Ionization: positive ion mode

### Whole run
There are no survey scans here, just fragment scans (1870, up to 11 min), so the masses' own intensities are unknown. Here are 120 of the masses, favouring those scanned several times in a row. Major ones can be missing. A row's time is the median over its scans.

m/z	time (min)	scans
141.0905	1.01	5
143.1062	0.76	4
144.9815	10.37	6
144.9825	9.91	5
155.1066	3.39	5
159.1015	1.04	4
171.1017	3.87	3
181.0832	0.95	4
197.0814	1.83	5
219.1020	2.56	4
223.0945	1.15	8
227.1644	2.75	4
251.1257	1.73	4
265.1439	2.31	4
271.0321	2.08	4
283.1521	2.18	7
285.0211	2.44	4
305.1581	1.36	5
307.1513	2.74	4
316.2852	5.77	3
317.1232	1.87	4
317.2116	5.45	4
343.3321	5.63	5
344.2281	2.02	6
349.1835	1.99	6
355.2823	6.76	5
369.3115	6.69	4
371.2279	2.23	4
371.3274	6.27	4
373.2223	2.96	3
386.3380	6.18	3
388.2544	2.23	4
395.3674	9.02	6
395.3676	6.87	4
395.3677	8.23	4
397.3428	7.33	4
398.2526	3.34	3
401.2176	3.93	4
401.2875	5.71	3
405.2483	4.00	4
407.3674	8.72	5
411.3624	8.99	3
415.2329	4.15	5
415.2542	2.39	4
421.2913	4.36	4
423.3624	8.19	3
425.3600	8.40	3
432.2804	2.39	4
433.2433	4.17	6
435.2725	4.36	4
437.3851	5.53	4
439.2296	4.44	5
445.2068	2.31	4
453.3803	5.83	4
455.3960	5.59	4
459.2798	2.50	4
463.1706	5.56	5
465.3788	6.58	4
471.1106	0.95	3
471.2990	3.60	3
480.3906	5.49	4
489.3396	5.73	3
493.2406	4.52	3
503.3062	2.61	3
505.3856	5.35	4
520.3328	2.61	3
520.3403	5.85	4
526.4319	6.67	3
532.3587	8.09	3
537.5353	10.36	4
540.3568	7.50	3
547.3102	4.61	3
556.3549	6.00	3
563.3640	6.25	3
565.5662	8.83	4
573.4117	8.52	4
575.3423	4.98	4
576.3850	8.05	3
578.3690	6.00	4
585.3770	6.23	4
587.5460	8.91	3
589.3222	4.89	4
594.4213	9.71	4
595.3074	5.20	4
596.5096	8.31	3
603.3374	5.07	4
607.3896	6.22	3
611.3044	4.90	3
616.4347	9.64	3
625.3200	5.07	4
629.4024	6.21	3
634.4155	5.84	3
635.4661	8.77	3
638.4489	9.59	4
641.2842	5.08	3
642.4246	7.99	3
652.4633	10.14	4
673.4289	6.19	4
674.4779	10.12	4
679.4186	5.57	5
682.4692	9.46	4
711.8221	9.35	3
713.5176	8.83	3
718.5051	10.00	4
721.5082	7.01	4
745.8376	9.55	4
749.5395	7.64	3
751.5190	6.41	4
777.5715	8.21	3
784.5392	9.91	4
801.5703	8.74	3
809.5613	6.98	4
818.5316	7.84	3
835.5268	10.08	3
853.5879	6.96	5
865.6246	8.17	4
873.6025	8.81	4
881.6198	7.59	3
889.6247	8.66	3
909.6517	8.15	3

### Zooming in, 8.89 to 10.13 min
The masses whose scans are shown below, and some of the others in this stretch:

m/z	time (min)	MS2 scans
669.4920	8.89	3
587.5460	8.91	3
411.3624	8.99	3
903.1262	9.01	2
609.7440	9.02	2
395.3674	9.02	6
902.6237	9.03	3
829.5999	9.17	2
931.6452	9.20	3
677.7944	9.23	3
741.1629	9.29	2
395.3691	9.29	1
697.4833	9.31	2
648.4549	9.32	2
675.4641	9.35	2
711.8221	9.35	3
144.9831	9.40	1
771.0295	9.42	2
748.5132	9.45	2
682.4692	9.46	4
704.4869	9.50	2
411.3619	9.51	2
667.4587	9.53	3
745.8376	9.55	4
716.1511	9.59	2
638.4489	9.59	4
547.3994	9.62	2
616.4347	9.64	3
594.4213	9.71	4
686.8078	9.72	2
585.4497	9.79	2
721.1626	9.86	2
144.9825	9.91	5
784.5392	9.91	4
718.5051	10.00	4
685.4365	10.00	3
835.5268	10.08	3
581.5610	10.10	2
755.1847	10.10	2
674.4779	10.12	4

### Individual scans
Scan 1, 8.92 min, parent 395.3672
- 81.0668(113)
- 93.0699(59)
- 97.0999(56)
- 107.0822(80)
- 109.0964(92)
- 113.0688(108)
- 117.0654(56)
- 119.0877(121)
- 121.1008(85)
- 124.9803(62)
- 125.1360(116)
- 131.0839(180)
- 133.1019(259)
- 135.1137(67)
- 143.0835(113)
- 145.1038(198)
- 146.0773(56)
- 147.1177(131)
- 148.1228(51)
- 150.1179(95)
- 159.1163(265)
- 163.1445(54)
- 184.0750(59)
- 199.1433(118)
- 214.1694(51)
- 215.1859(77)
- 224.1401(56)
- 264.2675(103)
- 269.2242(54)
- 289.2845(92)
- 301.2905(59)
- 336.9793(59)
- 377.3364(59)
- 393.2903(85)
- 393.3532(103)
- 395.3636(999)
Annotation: Fragments with one fitting formula: 159.1163 C12H15+, 121.1008 C9H13+, 117.0654 C4H9N2O2+, 93.0699 C7H9+. Formula: undetermined. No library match.

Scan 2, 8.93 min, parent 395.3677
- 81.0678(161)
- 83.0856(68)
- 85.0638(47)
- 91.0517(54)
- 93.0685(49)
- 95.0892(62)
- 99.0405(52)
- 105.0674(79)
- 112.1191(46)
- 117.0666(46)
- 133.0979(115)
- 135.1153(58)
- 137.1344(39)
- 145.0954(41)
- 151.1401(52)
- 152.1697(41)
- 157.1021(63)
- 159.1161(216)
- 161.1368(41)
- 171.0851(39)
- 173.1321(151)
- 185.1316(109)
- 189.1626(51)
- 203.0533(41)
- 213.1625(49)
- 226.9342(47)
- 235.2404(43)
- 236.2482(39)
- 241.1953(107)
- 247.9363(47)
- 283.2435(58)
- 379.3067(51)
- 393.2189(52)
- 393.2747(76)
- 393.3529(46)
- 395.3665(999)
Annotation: Tentative composition C29H47+.

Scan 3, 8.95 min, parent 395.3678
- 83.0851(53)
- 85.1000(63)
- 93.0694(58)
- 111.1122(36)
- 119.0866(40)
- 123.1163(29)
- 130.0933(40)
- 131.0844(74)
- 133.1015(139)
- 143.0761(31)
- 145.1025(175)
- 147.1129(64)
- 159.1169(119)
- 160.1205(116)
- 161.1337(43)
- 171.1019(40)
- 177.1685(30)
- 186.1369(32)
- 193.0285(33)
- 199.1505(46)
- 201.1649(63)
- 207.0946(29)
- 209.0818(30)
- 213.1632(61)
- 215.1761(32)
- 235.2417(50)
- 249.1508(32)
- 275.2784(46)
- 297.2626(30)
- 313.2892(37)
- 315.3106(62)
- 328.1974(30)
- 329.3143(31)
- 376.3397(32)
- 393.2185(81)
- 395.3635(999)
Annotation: Fragments with one fitting formula: 171.1019 C9H15O3+, 159.1169 C12H15+, 147.1129 C6H15N2O2+, 133.1015 C10H13+, 123.1163 C9H15+, 93.0694 C7H9+, 83.0851 C6H11+. Formula: undetermined. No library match.

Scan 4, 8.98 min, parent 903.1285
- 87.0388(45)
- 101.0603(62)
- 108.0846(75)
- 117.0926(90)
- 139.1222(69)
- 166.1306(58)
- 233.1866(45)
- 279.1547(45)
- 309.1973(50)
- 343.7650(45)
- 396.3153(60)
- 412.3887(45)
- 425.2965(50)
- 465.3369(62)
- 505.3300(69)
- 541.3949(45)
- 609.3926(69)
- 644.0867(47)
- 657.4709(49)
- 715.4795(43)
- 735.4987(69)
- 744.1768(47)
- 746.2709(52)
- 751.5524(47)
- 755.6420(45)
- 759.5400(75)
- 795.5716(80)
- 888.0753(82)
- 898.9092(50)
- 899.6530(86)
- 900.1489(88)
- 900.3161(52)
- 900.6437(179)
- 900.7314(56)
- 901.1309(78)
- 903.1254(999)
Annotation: Fragments with one fitting formula: 139.1222 C8H15N2+, 101.0603 C5H9O2+. Formula: undetermined. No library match.

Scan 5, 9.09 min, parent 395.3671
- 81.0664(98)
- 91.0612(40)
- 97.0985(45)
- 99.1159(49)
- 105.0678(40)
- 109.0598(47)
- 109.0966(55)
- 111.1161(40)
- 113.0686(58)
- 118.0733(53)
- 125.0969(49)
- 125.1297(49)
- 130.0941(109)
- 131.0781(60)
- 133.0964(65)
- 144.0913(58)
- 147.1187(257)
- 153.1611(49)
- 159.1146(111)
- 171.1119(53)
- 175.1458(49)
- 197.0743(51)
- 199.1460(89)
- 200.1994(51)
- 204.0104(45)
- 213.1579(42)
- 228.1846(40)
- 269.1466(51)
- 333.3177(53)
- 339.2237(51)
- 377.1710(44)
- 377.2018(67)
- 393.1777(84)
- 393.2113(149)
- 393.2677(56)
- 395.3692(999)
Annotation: Fragments with one fitting formula: 133.0964 C5H13N2O2+, 111.1161 C8H15+, 99.1159 C7H15+. Formula: undetermined. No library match.

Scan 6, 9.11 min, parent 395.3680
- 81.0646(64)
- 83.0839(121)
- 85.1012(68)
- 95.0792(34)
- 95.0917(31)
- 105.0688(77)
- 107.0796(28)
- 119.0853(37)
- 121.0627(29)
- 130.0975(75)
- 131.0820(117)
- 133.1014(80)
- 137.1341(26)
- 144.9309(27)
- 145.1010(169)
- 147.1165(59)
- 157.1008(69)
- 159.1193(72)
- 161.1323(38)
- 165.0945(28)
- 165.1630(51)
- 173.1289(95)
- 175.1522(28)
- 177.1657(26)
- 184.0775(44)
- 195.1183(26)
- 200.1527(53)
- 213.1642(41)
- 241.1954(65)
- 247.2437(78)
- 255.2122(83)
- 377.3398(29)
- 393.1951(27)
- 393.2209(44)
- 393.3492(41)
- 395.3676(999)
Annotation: Tentative composition C29H47+.

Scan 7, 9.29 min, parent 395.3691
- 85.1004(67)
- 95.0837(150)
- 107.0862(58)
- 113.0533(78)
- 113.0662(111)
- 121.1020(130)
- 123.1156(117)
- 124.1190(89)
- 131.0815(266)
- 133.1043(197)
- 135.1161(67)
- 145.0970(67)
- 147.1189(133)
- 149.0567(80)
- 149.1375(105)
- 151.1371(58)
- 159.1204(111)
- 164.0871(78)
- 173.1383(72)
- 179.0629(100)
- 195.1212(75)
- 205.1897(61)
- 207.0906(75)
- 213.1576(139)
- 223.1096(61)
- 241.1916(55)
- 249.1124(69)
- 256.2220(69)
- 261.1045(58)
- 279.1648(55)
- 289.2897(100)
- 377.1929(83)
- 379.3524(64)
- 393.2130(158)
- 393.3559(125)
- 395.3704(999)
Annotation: Fragments with one fitting formula: 145.0970 C6H13N2O2+, 135.1161 C10H15+, 131.0815 C5H11N2O2+, 85.1004 C6H13+. Formula: undetermined. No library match.

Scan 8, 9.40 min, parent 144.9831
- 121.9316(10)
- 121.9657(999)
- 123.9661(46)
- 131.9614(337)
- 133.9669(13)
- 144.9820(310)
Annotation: Reads as inorganic or metal-containing ion. Confidence 0.80.

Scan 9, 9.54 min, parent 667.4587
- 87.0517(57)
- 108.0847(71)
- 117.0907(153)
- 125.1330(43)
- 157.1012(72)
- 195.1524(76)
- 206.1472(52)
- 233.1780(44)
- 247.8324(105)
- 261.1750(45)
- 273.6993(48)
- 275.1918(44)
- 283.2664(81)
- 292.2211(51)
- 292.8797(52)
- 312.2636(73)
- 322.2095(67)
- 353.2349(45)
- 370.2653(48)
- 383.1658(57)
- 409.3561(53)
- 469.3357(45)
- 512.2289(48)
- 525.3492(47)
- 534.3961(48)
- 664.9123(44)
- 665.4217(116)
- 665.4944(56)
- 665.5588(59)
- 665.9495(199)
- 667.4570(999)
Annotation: Fragments with one fitting formula: 157.1012 C12H13+, 125.1330 C9H17+, 117.0907 C6H13O2+. Formula: undetermined. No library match.

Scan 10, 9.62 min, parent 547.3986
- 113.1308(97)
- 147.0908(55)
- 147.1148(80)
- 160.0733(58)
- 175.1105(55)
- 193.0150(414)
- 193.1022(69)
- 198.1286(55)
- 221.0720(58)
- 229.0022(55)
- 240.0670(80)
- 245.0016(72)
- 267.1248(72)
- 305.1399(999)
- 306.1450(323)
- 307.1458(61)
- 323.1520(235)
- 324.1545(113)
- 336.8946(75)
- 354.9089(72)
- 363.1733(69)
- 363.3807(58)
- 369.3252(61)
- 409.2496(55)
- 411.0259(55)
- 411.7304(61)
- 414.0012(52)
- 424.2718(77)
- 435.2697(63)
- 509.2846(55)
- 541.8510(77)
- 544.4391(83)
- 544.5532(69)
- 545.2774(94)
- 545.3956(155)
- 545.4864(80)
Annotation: C33H55O6+; most likely C33H54O6 as [M+H]+. No structure assigned.

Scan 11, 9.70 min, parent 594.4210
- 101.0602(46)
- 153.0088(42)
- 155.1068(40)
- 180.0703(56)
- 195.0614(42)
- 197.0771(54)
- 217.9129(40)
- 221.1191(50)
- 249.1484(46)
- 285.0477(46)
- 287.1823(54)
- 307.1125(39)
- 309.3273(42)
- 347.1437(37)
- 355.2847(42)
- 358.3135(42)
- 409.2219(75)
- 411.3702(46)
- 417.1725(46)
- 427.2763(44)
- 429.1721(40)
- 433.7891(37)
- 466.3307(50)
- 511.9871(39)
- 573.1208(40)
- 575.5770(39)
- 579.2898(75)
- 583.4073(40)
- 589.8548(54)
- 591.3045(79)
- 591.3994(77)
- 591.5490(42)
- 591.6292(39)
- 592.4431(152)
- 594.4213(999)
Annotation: Fragments with one fitting formula: 155.1068 C9H15O2+, 101.0602 C5H9O2+. Formula: undetermined. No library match.

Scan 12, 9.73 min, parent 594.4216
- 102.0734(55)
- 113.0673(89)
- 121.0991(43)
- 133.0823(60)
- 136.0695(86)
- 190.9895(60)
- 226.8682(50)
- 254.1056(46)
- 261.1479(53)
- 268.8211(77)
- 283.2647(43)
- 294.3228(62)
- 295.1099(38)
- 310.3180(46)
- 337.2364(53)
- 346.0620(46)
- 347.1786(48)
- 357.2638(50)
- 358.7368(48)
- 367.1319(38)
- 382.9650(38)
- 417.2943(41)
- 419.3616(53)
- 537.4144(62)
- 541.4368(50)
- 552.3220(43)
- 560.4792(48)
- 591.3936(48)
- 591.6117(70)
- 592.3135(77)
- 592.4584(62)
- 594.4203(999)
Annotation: Tentative composition C30H60NO10+.

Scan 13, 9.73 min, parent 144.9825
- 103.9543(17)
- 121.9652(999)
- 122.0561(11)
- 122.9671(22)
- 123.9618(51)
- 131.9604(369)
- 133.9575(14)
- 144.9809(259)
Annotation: Reads as inorganic or metal-containing ion. Confidence 0.80.

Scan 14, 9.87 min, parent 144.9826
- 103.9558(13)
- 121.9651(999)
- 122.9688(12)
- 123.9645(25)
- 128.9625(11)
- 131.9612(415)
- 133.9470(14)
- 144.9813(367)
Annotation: Reads as inorganic or metal-containing ion. Confidence 0.80.

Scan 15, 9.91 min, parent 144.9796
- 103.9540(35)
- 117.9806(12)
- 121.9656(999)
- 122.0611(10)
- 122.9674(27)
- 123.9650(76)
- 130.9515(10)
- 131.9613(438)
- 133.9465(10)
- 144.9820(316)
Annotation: Reads as inorganic or metal-containing ion. Confidence 0.80.

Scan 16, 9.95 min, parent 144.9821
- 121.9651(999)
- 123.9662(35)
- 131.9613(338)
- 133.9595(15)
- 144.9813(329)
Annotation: Reads as inorganic or metal-containing ion. Confidence 0.80.

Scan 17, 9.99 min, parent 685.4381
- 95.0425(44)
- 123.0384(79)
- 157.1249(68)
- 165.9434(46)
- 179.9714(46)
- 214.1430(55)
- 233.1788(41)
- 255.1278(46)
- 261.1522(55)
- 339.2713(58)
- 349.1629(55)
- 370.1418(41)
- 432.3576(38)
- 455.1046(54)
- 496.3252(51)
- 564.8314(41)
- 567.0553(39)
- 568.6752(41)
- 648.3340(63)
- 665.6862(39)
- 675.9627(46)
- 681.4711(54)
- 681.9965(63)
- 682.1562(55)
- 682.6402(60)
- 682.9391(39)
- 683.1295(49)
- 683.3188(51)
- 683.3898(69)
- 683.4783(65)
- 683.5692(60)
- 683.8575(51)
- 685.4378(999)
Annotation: Tentative composition C42H63NaO4P+. This ion alone may not settle the call.

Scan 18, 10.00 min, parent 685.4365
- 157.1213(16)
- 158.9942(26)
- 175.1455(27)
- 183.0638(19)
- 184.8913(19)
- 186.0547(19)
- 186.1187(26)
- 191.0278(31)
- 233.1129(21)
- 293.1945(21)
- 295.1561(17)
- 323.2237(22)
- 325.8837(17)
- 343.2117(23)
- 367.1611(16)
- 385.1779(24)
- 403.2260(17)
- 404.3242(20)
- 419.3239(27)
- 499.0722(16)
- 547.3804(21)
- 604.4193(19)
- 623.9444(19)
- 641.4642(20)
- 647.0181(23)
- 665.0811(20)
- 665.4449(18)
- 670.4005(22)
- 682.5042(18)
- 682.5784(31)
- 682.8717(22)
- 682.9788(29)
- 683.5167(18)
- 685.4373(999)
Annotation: Ion formula C42H63NaO4P+; adduct and structure open. This ion alone may not settle the call.

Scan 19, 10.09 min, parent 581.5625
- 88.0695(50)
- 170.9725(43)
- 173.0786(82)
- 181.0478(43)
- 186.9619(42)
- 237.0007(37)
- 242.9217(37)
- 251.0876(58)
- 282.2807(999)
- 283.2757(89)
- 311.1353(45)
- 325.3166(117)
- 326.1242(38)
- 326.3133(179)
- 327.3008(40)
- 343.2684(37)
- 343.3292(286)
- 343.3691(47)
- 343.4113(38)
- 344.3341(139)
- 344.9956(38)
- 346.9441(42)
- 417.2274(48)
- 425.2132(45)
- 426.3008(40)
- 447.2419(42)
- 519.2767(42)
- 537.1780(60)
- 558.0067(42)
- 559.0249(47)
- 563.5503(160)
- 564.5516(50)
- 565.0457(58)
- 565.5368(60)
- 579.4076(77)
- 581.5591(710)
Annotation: Tentative composition C36H73N2O3+. This scan alone may not settle the call.

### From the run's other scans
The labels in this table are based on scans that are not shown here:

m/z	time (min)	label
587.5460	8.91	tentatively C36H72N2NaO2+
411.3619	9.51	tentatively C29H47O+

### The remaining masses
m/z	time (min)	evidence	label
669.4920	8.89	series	probably a PEG-type polymer or detergent, in a series 44.026 Da apart in neutral mass
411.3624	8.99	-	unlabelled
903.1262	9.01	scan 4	unlabelled
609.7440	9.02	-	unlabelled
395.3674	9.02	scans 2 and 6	tentatively C29H47+
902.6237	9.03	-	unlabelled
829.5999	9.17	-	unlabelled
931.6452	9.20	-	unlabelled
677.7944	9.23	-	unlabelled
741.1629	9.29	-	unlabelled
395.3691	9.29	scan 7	unlabelled
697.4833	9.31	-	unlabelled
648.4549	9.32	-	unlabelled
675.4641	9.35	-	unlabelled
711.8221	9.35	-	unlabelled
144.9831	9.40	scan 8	probably an inorganic or metal-containing ion
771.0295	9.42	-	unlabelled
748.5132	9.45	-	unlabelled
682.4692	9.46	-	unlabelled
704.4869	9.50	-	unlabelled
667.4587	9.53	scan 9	unlabelled
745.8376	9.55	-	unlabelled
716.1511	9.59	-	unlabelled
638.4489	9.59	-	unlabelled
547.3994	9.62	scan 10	probably C33H54O6 [M+H]+
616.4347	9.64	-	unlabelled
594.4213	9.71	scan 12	tentatively C30H60NO10+
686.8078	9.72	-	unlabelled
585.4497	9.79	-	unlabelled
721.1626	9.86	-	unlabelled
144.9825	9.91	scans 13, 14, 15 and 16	probably an inorganic or metal-containing ion
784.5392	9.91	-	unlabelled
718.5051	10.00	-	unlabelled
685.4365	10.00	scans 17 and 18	tentatively C42H63NaO4P+
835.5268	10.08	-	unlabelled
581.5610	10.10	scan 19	tentatively C36H73N2O3+
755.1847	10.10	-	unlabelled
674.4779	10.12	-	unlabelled